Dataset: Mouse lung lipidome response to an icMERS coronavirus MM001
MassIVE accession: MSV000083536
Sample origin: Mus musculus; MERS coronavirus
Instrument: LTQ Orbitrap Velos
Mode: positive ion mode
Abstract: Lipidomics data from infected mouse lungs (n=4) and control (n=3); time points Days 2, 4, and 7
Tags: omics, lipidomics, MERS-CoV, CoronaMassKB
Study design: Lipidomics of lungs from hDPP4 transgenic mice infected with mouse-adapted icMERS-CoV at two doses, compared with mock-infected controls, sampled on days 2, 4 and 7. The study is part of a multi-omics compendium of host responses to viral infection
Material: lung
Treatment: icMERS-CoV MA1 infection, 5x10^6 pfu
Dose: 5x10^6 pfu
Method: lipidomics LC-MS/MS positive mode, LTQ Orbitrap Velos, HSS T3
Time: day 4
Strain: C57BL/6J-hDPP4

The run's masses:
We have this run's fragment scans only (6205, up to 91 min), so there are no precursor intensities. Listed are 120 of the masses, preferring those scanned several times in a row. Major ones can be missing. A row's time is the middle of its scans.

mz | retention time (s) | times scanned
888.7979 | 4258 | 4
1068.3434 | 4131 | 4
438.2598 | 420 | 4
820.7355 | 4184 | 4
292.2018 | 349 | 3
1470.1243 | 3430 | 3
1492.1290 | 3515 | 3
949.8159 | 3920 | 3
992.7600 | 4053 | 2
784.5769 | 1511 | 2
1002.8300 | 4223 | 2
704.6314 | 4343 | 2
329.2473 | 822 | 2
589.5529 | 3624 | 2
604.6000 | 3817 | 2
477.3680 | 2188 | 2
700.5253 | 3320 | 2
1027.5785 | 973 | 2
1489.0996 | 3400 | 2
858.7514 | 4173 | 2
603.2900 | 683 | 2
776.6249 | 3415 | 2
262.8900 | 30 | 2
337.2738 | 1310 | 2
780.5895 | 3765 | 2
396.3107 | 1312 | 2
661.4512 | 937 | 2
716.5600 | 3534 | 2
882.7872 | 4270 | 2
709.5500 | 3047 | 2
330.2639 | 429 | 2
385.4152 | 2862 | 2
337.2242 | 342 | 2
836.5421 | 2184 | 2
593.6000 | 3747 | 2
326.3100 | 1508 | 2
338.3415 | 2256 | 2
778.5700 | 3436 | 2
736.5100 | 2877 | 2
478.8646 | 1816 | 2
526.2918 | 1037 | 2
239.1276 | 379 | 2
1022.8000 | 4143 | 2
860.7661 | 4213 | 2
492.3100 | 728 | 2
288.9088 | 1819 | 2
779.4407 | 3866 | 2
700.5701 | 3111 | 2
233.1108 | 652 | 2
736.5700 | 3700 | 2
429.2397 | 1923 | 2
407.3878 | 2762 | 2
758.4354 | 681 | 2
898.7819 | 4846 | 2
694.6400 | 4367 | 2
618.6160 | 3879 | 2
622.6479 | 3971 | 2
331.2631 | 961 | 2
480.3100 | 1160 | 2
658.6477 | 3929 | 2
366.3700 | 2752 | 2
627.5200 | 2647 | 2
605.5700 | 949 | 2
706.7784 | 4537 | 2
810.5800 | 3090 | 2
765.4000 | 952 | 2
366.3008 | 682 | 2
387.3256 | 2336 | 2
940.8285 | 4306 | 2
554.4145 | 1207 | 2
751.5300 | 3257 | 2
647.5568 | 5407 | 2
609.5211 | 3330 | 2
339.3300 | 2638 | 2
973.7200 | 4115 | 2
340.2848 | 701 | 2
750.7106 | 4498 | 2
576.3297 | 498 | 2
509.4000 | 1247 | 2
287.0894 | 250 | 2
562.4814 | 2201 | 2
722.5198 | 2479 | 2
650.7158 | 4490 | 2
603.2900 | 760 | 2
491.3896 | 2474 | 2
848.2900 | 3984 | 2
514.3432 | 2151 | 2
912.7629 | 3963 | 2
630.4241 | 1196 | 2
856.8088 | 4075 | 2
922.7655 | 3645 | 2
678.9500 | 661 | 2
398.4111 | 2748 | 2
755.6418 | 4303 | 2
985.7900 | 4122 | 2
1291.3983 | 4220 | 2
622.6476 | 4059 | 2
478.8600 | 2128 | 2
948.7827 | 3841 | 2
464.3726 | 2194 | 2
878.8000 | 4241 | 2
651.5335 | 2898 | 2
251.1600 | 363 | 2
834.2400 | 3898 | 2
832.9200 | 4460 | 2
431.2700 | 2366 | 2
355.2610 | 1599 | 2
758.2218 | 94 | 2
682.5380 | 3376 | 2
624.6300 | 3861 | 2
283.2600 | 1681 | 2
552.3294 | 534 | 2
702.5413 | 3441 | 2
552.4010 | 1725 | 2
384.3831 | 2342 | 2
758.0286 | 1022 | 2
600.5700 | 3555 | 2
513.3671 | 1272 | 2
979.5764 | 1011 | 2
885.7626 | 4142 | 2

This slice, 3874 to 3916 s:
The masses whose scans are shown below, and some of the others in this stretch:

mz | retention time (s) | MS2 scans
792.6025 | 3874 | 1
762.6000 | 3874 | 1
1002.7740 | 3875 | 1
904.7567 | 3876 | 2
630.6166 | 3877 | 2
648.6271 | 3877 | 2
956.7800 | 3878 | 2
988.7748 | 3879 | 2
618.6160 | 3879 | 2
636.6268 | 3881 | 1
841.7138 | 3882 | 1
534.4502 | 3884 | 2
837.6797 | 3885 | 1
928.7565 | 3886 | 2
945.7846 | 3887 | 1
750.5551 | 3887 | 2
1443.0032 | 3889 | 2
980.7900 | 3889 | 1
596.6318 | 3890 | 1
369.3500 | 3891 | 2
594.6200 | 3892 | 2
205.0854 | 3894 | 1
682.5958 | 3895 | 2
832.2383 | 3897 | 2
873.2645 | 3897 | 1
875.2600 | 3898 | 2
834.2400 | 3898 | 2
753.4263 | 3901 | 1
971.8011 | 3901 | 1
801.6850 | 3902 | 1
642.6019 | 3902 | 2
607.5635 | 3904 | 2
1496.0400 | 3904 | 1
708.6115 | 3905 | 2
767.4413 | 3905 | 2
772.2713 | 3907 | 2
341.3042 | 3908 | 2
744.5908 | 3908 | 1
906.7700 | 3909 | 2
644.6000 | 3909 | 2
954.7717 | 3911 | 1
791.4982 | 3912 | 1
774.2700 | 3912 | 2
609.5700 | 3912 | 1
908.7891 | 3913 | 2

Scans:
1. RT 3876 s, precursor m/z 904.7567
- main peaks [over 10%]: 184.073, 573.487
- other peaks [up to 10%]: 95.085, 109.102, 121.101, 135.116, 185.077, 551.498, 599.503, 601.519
Small ions: 135.116 C10H15+, 121.101 C9H13+, 109.102 C8H13+, 95.085 C7H11+.

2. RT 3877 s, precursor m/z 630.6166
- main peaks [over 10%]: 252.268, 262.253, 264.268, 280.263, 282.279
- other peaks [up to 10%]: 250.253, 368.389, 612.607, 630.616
[M+H-H2O]+ of Cer 42:2;O2, C42H81NO3 (rule-based lipid annotation).
Annotated peaks: m/z 630.616 C42H80NO2+ (precursor) | m/z 282.279 C18H36NO+ | m/z 280.263 C18H34NO+ | m/z 264.268 C18H34N+ | m/z 262.253 C18H32N+ | m/z 252.268 C17H34N+ | m/z 250.253 C17H32N+

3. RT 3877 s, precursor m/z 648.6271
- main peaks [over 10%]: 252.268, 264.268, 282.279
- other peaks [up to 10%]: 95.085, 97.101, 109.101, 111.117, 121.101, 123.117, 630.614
Fragments are those of a ceramide. Mass fits Cer 18:1;O2/24:1, C42H81NO3, as [M+H]+. Double-bond positions are not determined.
Annotated peaks: m/z 630.614 C42H80NO2+ (loss of H2O) | m/z 282.279 C18H36NO+ | m/z 264.268 C18H34N+ | m/z 252.268 C17H34N+ | m/z 111.117 C8H15+ | m/z 109.101 C8H13+ | m/z 97.101 C7H13+ | m/z 95.085 C7H11+

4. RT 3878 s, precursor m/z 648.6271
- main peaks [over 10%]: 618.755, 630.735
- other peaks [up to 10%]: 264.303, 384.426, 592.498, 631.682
Composition C42H82NO3+; not identified further. This scan alone may not settle the call. Some main peaks are unassigned, so the spectrum may be mixed.

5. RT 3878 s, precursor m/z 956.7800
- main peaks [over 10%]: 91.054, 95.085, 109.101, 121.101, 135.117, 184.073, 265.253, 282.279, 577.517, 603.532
Small ions: 135.117 C10H15+, 121.101 C9H13+, 109.101 C8H13+, 95.085 C7H11+, 91.054 C7H7+.

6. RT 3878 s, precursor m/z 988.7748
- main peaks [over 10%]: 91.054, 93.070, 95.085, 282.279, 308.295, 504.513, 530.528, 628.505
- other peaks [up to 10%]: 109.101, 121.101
Small ions: 121.101 C9H13+, 109.101 C8H13+, 95.085 C7H11+, 93.070 C7H9+, 91.054 C7H7+.

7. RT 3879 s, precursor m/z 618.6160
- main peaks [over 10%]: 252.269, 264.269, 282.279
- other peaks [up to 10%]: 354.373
The fragments point to ceramide: Cer 18:1;O2/23:0, C41H81NO3, [M+H-H2O]+.
Annotated peaks: m/z 282.279 C18H36NO+ | m/z 264.269 C18H34N+ | m/z 252.269 C17H34N+

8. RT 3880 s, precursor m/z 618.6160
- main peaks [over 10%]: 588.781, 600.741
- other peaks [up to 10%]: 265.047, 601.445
Composition C41H80NO2+; not identified further. This scan alone may not settle the call. Some main peaks are unassigned, so the spectrum may be mixed.

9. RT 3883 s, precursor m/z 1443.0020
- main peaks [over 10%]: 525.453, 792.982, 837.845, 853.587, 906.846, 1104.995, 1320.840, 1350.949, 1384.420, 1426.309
Tentative composition C79H146NO17P2+. Some main peaks are unassigned, so the spectrum may be mixed.

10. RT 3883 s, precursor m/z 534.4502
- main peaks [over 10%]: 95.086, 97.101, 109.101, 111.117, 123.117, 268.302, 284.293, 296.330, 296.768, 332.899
Tentative formulas, best first: C33H60NO4+ 0.67. Assuming C33H60NO4+: assigned ions: 296.330 C20H42N+, 284.293 C18H38NO+, 268.302 C18H38N+, 123.117 C9H15+, 111.117 C8H15+, 109.101 C8H13+, 97.101 C7H13+, 95.086 C7H11+.

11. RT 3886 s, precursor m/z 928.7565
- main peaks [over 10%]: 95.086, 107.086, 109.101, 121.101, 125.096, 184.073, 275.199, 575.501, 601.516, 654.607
Small ions: 121.101 C9H13+, 109.101 C8H13+, 107.086 C8H11+, 95.086 C7H11+.

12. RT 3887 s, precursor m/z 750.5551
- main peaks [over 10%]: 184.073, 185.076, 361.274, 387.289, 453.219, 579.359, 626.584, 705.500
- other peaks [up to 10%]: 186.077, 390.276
Losses from the precursor: C2H7N to 705.500.

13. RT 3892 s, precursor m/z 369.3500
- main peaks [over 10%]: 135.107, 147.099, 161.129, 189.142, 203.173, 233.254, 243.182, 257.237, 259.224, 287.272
Composition C27H45+; not identified further. This scan alone may not settle the call. Some main peaks are unassigned, so the spectrum may be mixed.

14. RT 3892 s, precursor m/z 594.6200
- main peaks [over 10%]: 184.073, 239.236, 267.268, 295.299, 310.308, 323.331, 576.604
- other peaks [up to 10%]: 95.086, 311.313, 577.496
Tentative formulas, best first: C39H80NO2+ 0.50. The first would be C39H79NO2 as [M+H]+. Assuming C39H80NO2+: assigned ions: 576.604 C39H78NO+, 323.331 C22H43O+, 310.308 C20H40NO+, 295.299 C20H39O+, 267.268 C18H35O+, 239.236 C16H31O+, 95.086 C7H11+.

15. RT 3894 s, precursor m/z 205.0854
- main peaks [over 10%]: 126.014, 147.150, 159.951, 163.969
Tentative composition C12H13O3+.

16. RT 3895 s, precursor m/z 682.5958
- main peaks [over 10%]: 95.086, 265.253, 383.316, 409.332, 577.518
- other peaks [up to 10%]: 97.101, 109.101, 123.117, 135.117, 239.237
Ion C41H80NO6+, likely [M+NH4]+ of C41H76O6; structure open.
Annotated peaks: m/z 577.518 C37H69O4+ | m/z 409.332 C25H45O4+ | m/z 383.316 C23H43O4+ | m/z 265.253 C18H33O+ | m/z 239.237 C16H31O+ | m/z 135.117 C10H15+ | m/z 123.117 C9H15+ | m/z 109.101 C8H13+ | m/z 97.101 C7H13+ | m/z 95.086 C7H11+

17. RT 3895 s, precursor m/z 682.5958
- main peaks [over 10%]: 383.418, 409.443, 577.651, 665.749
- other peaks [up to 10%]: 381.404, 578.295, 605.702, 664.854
Composition C41H80NO6+; not identified further. This scan alone may not settle the call.

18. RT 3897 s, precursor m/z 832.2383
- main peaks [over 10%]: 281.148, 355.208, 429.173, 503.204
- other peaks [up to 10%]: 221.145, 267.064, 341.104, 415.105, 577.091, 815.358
Reads as siloxane background ion. This scan alone may not settle the call.

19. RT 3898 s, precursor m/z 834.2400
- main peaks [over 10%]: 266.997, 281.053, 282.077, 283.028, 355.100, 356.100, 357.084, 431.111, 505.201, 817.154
Reads as siloxane background ion. This scan alone may not settle the call.

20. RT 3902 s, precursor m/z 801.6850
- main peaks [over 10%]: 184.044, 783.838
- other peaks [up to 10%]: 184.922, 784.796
Tentatively the lipid SM 41:1;O2 (C46H93N2O6P, [M+H]+).

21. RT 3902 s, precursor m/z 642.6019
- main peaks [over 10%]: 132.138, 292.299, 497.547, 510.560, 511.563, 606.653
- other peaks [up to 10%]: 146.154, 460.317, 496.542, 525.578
Tentative composition C39H80NO5+.

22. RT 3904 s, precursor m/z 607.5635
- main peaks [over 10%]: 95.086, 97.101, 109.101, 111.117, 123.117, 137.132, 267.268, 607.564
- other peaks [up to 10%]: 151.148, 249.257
Composition C39H75O4+; not identified further. Class: Glycerolipids.
Annotated peaks: m/z 607.564 C39H75O4+ (precursor) | m/z 267.268 C18H35O+ | m/z 249.257 C18H33+ | m/z 151.148 C11H19+ | m/z 137.132 C10H17+ | m/z 123.117 C9H15+ | m/z 111.117 C8H15+ | m/z 109.101 C8H13+ | m/z 97.101 C7H13+ | m/z 95.086 C7H11+

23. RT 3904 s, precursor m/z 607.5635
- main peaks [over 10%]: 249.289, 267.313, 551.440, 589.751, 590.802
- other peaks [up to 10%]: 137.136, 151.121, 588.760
Composition C39H75O4+; not identified further. This scan alone may not settle the call.

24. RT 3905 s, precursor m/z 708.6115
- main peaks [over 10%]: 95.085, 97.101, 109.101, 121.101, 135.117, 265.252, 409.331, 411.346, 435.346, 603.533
Ion C43H82NO6+, likely [M+NH4]+ of C43H78O6; structure open.
Annotated peaks: m/z 603.533 C39H71O4+ | m/z 435.346 C27H47O4+ | m/z 411.346 C25H47O4+ | m/z 409.331 C25H45O4+ | m/z 265.252 C18H33O+ | m/z 135.117 C10H15+ | m/z 121.101 C9H13+ | m/z 109.101 C8H13+ | m/z 97.101 C7H13+ | m/z 95.085 C7H11+

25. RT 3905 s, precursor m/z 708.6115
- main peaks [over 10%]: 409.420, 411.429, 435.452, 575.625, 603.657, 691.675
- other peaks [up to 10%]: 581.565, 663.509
Composition C43H82NO6+; not identified further. This scan alone may not settle the call. Some main peaks are unassigned, so the spectrum may be mixed.

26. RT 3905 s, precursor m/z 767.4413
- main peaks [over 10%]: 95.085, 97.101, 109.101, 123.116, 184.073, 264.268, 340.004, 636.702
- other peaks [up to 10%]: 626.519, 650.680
Small ions: 123.116 C9H15+, 109.101 C8H13+, 97.101 C7H13+, 95.085 C7H11+.

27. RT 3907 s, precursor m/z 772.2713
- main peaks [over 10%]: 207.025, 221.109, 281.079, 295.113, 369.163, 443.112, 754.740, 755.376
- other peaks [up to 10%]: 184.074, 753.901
Reads as siloxane background ion. This scan alone may not settle the call.

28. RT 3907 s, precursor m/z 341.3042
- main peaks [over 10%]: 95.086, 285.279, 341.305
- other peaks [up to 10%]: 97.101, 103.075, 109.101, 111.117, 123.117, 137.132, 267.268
Tentative composition C21H41O3+.
Annotated peaks: m/z 341.305 C21H41O3+ (precursor) | m/z 285.279 C18H37O2+ (loss of C3H4O) | m/z 267.268 C18H35O+ (loss of C3H6O2) | m/z 137.132 C10H17+ | m/z 123.117 C9H15+ | m/z 111.117 C8H15+ | m/z 109.101 C8H13+ | m/z 103.075 C5H11O2+ | m/z 97.101 C7H13+ | m/z 95.086 C7H11+

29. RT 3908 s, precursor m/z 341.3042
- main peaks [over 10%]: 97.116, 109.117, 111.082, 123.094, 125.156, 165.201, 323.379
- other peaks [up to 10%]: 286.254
Tentative composition C21H41O3+. This scan alone may not settle the call.

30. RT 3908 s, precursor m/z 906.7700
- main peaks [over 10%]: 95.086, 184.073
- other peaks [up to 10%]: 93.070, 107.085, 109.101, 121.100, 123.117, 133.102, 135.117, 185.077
Small ions: 135.117 C10H15+, 133.102 C10H13+, 123.117 C9H15+, 109.101 C8H13+, 95.086 C7H11+, 93.070 C7H9+.

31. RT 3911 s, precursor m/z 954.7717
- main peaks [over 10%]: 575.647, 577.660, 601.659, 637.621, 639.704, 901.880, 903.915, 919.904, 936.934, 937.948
Tentative composition C57H105NNaO8+. This ion alone may not settle the call.

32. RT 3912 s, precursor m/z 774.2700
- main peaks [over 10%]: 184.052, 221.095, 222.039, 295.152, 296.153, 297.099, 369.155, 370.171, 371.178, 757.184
Reads as siloxane background ion. This scan alone may not settle the call.

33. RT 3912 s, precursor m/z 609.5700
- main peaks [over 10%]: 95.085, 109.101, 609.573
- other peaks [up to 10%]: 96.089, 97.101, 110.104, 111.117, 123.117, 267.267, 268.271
Small ions: 123.117 C9H15+, 111.117 C8H15+, 109.101 C8H13+, 97.101 C7H13+, 95.085 C7H11+. Tentative formulas, best first: C41H73N2O+ 0.12.

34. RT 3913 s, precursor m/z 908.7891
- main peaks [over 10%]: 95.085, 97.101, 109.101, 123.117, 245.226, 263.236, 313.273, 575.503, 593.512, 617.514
Small ions: 123.117 C9H15+, 109.101 C8H13+, 97.101 C7H13+, 95.085 C7H11+.

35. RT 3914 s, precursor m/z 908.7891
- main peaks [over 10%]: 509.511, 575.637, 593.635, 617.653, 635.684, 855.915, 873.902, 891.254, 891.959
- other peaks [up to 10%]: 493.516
Tentative composition C55H106NO8+. This scan alone may not settle the call.

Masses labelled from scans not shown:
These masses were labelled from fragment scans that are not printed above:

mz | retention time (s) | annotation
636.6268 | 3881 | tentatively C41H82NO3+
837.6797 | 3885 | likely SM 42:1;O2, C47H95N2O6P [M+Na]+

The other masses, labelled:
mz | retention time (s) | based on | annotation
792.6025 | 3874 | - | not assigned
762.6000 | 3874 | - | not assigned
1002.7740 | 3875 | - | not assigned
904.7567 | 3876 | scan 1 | not assigned
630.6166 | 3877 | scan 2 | Cer 42:2;O2, C42H81NO3 [M+H-H2O]+
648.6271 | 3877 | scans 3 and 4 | Cer 18:1;O2/24:1, C42H81NO3 [M+H]+
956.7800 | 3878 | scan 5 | not assigned
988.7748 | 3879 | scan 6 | not assigned
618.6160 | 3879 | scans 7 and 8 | Cer 18:1;O2/23:0, C41H81NO3 [M+H-H2O]+
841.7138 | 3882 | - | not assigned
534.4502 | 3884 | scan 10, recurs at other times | not assigned (perhaps background, or a peak's tail)
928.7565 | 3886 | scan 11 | not assigned
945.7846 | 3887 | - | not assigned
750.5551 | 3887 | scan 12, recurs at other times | not assigned (perhaps background, or a peak's tail)
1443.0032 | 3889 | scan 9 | tentatively C79H146NO17P2+ (the spectrum may be mixed)
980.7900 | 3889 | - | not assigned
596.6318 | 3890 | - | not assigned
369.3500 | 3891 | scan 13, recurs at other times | probably C27H45+ (the spectrum may be mixed) (perhaps background, or a peak's tail)
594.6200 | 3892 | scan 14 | not assigned
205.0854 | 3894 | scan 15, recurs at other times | tentatively C12H13O3+ (perhaps background, or a peak's tail)
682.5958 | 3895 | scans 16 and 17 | probably C41H76O6 [M+NH4]+
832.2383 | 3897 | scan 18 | probably a siloxane background ion
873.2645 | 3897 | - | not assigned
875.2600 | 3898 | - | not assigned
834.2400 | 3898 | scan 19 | probably a siloxane background ion
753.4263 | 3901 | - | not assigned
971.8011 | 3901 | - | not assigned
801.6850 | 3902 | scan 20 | tentatively SM 41:1;O2, C46H93N2O6P [M+H]+
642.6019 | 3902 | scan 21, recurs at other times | tentatively C39H80NO5+ (perhaps background, or a peak's tail)
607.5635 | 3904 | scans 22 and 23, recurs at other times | C39H75O4+ (perhaps background, or a peak's tail)
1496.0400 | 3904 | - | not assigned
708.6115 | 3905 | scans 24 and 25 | probably C43H78O6 [M+NH4]+
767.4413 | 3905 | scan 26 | not assigned
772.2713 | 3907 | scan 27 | probably a siloxane background ion
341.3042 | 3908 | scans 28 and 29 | tentatively C21H41O3+
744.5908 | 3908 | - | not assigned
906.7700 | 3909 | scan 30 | not assigned
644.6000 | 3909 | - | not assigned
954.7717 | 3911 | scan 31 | tentatively C57H105NNaO8+
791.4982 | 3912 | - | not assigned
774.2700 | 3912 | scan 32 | probably a siloxane background ion
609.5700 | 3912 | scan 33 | not assigned
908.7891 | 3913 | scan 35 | tentatively C55H106NO8+